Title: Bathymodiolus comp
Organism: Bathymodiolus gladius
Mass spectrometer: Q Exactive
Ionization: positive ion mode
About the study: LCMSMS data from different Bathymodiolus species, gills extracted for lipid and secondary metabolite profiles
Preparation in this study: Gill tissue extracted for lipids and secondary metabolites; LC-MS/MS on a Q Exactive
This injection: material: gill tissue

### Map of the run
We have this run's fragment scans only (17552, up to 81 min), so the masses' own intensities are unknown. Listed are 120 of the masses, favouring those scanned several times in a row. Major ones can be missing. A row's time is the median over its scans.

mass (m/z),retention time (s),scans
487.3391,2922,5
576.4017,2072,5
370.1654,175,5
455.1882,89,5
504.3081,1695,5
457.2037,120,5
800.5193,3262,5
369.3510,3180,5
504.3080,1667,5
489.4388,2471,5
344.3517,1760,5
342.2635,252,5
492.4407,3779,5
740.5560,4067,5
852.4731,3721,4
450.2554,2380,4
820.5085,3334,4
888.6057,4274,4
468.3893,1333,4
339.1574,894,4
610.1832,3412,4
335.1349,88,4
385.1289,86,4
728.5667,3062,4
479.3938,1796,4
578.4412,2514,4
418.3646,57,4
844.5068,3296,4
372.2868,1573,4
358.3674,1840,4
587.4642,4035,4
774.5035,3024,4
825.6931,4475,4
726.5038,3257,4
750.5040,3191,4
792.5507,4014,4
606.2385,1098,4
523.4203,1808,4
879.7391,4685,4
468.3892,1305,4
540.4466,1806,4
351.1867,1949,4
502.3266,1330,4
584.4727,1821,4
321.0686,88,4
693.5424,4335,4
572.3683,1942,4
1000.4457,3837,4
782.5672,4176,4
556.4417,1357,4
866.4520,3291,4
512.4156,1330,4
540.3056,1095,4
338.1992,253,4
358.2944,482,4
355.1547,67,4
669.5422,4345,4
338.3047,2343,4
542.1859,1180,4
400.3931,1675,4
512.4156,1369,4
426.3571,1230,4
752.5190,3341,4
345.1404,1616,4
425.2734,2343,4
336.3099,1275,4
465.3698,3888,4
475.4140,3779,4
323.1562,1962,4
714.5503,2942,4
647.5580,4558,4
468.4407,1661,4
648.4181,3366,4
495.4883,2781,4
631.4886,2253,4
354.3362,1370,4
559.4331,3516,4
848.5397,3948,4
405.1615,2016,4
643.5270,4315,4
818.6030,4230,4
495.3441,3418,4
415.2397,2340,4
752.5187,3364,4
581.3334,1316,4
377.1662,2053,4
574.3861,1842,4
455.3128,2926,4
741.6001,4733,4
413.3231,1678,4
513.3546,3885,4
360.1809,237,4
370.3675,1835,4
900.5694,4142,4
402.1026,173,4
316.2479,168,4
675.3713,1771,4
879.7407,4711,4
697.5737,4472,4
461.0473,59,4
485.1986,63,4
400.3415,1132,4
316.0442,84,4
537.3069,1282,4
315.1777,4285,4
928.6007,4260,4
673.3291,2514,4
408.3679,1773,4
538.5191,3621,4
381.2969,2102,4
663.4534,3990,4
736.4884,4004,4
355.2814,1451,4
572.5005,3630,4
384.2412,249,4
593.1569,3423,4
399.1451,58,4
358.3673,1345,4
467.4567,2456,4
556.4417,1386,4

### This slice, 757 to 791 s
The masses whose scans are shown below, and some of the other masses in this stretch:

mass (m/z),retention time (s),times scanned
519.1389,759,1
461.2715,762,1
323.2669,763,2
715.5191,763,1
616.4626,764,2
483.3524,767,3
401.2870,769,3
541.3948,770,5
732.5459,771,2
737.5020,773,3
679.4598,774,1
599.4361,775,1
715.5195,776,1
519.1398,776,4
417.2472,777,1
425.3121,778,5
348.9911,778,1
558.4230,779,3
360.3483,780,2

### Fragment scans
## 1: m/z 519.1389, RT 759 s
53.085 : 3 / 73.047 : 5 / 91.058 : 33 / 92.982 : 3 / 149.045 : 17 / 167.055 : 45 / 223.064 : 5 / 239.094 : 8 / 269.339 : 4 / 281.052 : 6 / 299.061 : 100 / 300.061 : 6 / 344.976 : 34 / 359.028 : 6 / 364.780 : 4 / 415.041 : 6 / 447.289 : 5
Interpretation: Reads as siloxane background ion. (p = 0.95)

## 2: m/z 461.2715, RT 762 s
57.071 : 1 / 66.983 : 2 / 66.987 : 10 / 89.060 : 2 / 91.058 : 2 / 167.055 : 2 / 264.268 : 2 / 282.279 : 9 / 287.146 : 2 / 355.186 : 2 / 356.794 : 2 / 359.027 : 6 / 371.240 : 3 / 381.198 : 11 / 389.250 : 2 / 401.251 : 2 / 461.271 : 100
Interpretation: Ion formula probably C21H42NaO9+. This spectrum alone may not be enough to confirm it.

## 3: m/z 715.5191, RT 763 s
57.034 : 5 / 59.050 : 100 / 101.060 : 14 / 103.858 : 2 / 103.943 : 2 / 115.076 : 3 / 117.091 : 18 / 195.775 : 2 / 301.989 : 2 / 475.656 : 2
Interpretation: [M+H]+ of C36H74O13, probably PPG (12), CC(O)COC(C)COC(C)COC(C)COC(C)COC(C)COC(C)COC(C)COC(C)COC(C)COC(C)COC(C)CO. (p = 0.90).
Peaks:
  57.034 = C3H5O+
  59.050 = C3H7O+
  101.060 = C5H9O2+
  117.091 = C6H13O2+
Chance of each structure for C36H74O13 [M+H]+:
  PPG (12), CC(O)COC(C)COC(C)COC(C)COC(C)COC(C)COC(C)COC(C)COC(C)COC(C)COC(C)COC(C)CO (0.90)
  something else (0.10)

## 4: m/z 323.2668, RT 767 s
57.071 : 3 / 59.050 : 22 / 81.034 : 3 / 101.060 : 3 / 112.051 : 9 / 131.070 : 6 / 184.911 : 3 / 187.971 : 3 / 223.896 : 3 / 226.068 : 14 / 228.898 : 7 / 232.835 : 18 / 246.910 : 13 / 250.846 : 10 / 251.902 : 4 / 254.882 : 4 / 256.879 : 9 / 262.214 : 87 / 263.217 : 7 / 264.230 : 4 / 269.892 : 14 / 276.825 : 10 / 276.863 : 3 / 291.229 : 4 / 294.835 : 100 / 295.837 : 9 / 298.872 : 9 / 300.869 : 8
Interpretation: Ion formula probably C17H36N2NaO2+. Some main peaks are unassigned, so the spectrum may be mixed.

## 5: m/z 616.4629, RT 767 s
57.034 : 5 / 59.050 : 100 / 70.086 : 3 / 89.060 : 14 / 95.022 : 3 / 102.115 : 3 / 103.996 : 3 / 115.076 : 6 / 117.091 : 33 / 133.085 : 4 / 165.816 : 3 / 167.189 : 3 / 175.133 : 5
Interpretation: [M+NH4]+ of C30H62O11; best candidate, uncertain: PPG (10), CC(O)COC(C)COC(C)COC(C)COC(C)COC(C)COC(C)COC(C)COC(C)COC(C)CO. (p = 0.57). Likely class: Organooxygen compounds.
Peaks:
  57.034 = C3H5O+
  59.050 = C3H7O+
  89.060 = C4H9O2+
  115.076 = C6H11O2+
  117.091 = C6H13O2+
  175.133 = C9H19O3+
Chance of each structure for C30H62O11 [M+NH4]+:
  PPG (10), CC(O)COC(C)COC(C)COC(C)COC(C)COC(C)COC(C)COC(C)COC(C)COC(C)CO (0.57)
  CC(O)COC(C)COC(C)COC(C)COC(C)COCC(C)OCC(C)OCC(C)OCC(C)OCC(C)O (0.06)
  something else (0.37)

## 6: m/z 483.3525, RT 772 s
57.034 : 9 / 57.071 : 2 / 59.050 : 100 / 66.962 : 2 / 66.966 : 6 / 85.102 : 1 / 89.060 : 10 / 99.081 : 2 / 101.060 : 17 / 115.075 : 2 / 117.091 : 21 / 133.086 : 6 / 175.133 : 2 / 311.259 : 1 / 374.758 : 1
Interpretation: [M+H]+ of C24H50O9; best candidate, uncertain: PPG (8), CC(O)COC(C)COC(C)COC(C)COC(C)COC(C)COC(C)COC(C)CO. (p = 0.57). Likely class: Organooxygen compounds.
Peaks:
  57.034 = C3H5O+
  59.050 = C3H7O+
  89.060 = C4H9O2+
  101.060 = C5H9O2+
  117.091 = C6H13O2+
  133.086 = C6H13O3+
Chance of each structure for C24H50O9 [M+H]+:
  PPG (8), CC(O)COC(C)COC(C)COC(C)COC(C)COC(C)COC(C)COC(C)CO (0.57)
  something else (0.43)

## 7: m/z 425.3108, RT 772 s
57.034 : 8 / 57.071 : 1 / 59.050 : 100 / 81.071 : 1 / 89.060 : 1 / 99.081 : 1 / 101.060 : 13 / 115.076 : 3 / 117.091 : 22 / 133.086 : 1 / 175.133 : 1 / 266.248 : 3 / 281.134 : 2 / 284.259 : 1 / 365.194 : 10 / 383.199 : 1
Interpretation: [M+H]+ of C21H44O8, probably PPG (7), CC(O)COC(C)COC(C)COC(C)COC(C)COC(C)COC(C)CO. (p = 0.72). Likely class: Organooxygen compounds.
Peaks:
  57.034 = C3H5O+
  59.050 = C3H7O+
  101.060 = C5H9O2+
  117.091 = C6H13O2+
Chance of each structure for C21H44O8 [M+H]+:
  PPG (7), CC(O)COC(C)COC(C)COC(C)COC(C)COC(C)COC(C)CO (0.72)
  something else (0.28)

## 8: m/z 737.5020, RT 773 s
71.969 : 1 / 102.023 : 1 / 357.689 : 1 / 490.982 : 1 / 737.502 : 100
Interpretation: Composition C36H74NaO13+; not identified further. This ion alone may not settle the call.

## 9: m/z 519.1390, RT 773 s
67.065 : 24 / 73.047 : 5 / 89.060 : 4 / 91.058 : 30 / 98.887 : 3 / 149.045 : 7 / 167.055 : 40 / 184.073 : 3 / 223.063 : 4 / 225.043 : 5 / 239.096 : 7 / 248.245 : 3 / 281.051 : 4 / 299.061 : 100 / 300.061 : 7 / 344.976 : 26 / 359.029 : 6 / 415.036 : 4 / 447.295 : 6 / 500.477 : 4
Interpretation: Reads as siloxane background ion. (p = 0.95)

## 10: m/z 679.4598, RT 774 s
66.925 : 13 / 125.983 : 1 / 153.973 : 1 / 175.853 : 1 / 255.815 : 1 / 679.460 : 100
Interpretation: Composition C33H68NaO12+; not identified further. This ion alone may not settle the call.

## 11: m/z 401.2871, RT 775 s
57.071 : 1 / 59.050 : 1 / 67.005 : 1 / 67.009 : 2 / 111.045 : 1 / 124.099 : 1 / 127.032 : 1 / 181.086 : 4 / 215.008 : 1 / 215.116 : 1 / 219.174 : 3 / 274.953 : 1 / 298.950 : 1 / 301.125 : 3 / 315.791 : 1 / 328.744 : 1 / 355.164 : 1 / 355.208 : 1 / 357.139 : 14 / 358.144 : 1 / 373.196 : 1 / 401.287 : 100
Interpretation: Fragments with one fitting formula: 59.050 C3H7O+, 57.071 C4H9+.

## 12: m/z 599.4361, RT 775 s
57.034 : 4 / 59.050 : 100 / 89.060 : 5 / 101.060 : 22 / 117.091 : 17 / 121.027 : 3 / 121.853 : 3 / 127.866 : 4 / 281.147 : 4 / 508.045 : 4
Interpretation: Tentatively CC(O)COC(C)COC(C)COC(C)COC(C)COCC(C)OCC(C)OCC(C)OCC(C)OCC(C)O or a related isomer (C30H62O11, [M+H]+). (p = 0.52). Likely class: Organooxygen compounds.
Peaks:
  59.050 = C3H7O+
  89.060 = C4H9O2+
  101.060 = C5H9O2+
  117.091 = C6H13O2+

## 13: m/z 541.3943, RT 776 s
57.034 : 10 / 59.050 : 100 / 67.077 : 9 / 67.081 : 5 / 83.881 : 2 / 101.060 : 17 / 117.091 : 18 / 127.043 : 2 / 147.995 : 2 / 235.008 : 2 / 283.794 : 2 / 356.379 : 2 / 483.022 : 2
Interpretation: [M+H]+ of C27H56O10, probably PPG (9), CC(O)COC(C)COC(C)COC(C)COC(C)COC(C)COC(C)COC(C)COC(C)CO. (p = 0.70).
Peaks:
  57.034 = C3H5O+
  59.050 = C3H7O+
  101.060 = C5H9O2+
  117.091 = C6H13O2+
Chance of each structure for C27H56O10 [M+H]+:
  PPG (9), CC(O)COC(C)COC(C)COC(C)COC(C)COC(C)COC(C)COC(C)COC(C)CO (0.70)
  something else (0.30)

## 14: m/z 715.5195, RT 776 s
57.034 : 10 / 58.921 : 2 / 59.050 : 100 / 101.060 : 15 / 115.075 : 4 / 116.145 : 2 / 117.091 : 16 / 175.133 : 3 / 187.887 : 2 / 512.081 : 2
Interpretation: [M+H]+ of C36H74O13, probably PPG (12), CC(O)COC(C)COC(C)COC(C)COC(C)COC(C)COC(C)COC(C)COC(C)COC(C)COC(C)COC(C)CO. (p = 0.90). Likely class: Organooxygen compounds.
Peaks:
  57.034 = C3H5O+
  59.050 = C3H7O+
  101.060 = C5H9O2+
  115.075 = C6H11O2+
  117.091 = C6H13O2+
Chance of each structure for C36H74O13 [M+H]+:
  PPG (12), CC(O)COC(C)COC(C)COC(C)COC(C)COC(C)COC(C)COC(C)COC(C)COC(C)COC(C)COC(C)CO (0.90)
  something else (0.10)

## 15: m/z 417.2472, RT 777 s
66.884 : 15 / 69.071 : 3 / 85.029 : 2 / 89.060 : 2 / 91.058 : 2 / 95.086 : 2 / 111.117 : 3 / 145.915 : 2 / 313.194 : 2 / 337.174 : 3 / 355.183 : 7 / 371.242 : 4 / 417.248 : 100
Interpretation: Neutral losses: CH2O2 to 371.242. Fragments with one fitting formula: 111.117 C8H15+, 95.086 C7H11+, 89.060 C4H9O2+, 85.029 C4H5O2+. Commonly read as 89.060 (polyethylene glycol unit), though other structures fit.

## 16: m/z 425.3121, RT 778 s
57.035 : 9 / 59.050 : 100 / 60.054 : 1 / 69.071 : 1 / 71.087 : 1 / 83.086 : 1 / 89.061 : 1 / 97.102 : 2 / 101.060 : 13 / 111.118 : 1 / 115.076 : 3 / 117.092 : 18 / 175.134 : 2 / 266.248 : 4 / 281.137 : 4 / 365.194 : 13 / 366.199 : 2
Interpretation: Fragments with one fitting formula: 117.092 C6H13O2+, 101.060 C5H9O2+.

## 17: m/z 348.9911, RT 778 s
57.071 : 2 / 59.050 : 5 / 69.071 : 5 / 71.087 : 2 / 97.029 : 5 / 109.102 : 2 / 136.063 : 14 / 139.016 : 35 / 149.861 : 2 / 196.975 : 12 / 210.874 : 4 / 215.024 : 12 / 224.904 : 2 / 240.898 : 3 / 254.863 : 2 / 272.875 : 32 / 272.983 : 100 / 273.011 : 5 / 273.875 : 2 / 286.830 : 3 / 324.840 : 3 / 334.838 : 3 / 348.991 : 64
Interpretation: [M+Na]+ of C9H18Cl3O4P; probably Tris(1-chloro-2-propyl)phosphate, CC(CCl)OP(=O)(OC(C)CCl)OC(C)CCl or a near isomer. (p = 0.80). Likely class: Organic phosphoric acids and derivatives.
Peaks:
  59.050 = C3H7O+
  69.071 = C5H9+
  348.991 = C9H18Cl3NaO4P+ precursor
Chance of each structure for C9H18Cl3O4P [M+Na]+:
  Tris(1-chloro-2-propyl)phosphate, CC(CCl)OP(=O)(OC(C)CCl)OC(C)CCl (0.47)
  Tris(3-chloropropyl) phosphate, O=P(OCCCCl)(OCCCCl)OCCCCl (0.09)
  Tris(2-chloropropyl) phosphate, CC(Cl)COP(=O)(OCC(C)Cl)OCC(C)Cl (0.06)
  bis(1-chloropropan-2-yl) 2-chloropropyl phosphate, CC(Cl)COP(=O)(OC(C)CCl)OC(C)CCl (0.05)
  something else (0.33)

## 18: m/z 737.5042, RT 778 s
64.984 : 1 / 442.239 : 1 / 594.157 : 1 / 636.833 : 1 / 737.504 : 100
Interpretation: Ion formula probably C36H74NaO13+. This ion alone may not settle the call.

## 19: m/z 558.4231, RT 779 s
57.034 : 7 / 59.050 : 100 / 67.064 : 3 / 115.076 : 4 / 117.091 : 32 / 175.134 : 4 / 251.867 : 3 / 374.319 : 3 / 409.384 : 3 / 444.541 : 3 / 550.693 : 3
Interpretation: [M+NH4]+ of C27H56O10, probably PPG (9), CC(O)COC(C)COC(C)COC(C)COC(C)COC(C)COC(C)COC(C)COC(C)CO. A better scan would help confirm this. (p = 0.76).
Peaks:
  57.034 = C3H5O+
  59.050 = C3H7O+
  117.091 = C6H13O2+
  175.134 = C9H19O3+
Chance of each structure for C27H56O10 [M+NH4]+:
  PPG (9), CC(O)COC(C)COC(C)COC(C)COC(C)COC(C)COC(C)COC(C)COC(C)CO (0.76)
  something else (0.24)

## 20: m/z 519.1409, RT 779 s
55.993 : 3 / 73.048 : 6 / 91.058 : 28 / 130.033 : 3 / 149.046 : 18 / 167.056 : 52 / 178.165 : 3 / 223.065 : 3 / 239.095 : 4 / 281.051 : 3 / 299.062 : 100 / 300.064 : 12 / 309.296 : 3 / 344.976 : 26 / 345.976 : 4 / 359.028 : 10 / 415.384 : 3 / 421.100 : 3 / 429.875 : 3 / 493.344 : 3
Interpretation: Reads as siloxane background ion. (p = 0.95)

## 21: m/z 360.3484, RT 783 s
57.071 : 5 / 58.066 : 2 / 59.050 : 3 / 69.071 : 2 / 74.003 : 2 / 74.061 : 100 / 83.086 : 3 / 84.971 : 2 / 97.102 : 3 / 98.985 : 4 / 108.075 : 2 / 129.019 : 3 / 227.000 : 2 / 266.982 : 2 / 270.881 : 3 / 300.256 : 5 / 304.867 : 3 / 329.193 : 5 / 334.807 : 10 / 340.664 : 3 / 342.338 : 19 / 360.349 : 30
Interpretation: C21H46NO3+; most likely C21H45NO3 as [M+H]+. No structure assigned. (p = 0.89).
Peaks:
  57.071 = C4H9+
  74.061 = C3H8NO+
  342.338 = C21H44NO2+
  360.349 = C21H46NO3+ precursor

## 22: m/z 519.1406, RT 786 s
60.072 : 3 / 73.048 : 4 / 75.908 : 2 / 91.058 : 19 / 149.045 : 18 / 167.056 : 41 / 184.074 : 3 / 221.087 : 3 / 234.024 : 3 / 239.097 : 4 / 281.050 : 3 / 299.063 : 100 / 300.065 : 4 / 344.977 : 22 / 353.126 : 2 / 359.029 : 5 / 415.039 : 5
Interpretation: Reads as siloxane background ion. (p = 0.95)

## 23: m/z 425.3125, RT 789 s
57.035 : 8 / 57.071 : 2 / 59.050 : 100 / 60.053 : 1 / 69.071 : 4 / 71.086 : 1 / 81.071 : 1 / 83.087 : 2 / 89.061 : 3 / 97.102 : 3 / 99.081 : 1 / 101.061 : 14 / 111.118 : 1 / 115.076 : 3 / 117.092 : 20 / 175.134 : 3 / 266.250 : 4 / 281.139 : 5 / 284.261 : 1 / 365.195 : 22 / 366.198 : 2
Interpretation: [M+H]+ of C21H44O8; best candidate, uncertain: PPG (7), CC(O)COC(C)COC(C)COC(C)COC(C)COC(C)COC(C)CO. (p = 0.53). Likely class: Organooxygen compounds. A better scan would help confirm this.
Peaks:
  57.035 = C3H5O+
  59.050 = C3H7O+
  101.061 = C5H9O2+
  117.092 = C6H13O2+
Chance of each structure for C21H44O8 [M+H]+:
  PPG (7), CC(O)COC(C)COC(C)COC(C)COC(C)COC(C)COC(C)CO (0.53)
  OCCCOCCCOCCCOCCCOCCCOCCCOCCCO (0.03)
  something else (0.44)

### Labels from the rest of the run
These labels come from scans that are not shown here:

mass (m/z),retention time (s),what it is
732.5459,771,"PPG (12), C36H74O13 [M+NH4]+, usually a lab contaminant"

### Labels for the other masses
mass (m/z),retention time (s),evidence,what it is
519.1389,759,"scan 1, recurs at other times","probably a siloxane background ion (perhaps background, or a peak's tail)"
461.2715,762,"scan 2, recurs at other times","tentatively C21H42NaO9+ (perhaps background, or a peak's tail)"
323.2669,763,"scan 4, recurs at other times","tentatively C17H36N2NaO2+ (the spectrum may be mixed) (perhaps background, or a peak's tail)"
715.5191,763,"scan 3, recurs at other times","likely PPG (12), C36H74O13 [M+H]+, usually a lab contaminant (perhaps background, or a peak's tail)"
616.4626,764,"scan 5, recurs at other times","tentatively PPG (10), C30H62O11 [M+NH4]+, usually a lab contaminant (perhaps background, or a peak's tail)"
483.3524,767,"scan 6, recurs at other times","tentatively PPG (8), C24H50O9 [M+H]+, usually a lab contaminant (perhaps background, or a peak's tail)"
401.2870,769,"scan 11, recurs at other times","unlabelled (perhaps background, or a peak's tail)"
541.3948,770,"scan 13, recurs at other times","likely PPG (9), C27H56O10 [M+H]+, usually a lab contaminant (perhaps background, or a peak's tail)"
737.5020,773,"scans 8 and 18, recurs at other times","probably C36H74NaO13+ (perhaps background, or a peak's tail)"
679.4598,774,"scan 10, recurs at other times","probably C33H68NaO12+ (perhaps background, or a peak's tail)"
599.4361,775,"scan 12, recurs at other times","tentatively CC(O)COC(C)COC(C)COC(C)COC(C)COCC(C)OCC(C)OCC(C)OCC(C)OCC(C)O or an isomer, C30H62O11 [M+H]+, usually a lab contaminant (perhaps background, or a peak's tail)"
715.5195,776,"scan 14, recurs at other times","likely PPG (12), C36H74O13 [M+H]+, usually a lab contaminant (perhaps background, or a peak's tail)"
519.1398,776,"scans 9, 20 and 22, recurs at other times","probably a siloxane background ion (perhaps background, or a peak's tail)"
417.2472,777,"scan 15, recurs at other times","unlabelled (perhaps background, or a peak's tail)"
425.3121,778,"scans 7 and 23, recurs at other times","likely PPG (7), C21H44O8 [M+H]+, usually a lab contaminant (perhaps background, or a peak's tail)"
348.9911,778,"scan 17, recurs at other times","likely Tris(1-chloro-2-propyl)phosphate or an isomer, C9H18Cl3O4P [M+Na]+, usually a lab contaminant (perhaps background, or a peak's tail)"
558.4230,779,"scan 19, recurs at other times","likely PPG (9), C27H56O10 [M+NH4]+, usually a lab contaminant (perhaps background, or a peak's tail)"
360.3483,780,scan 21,probably C21H45NO3 [M+H]+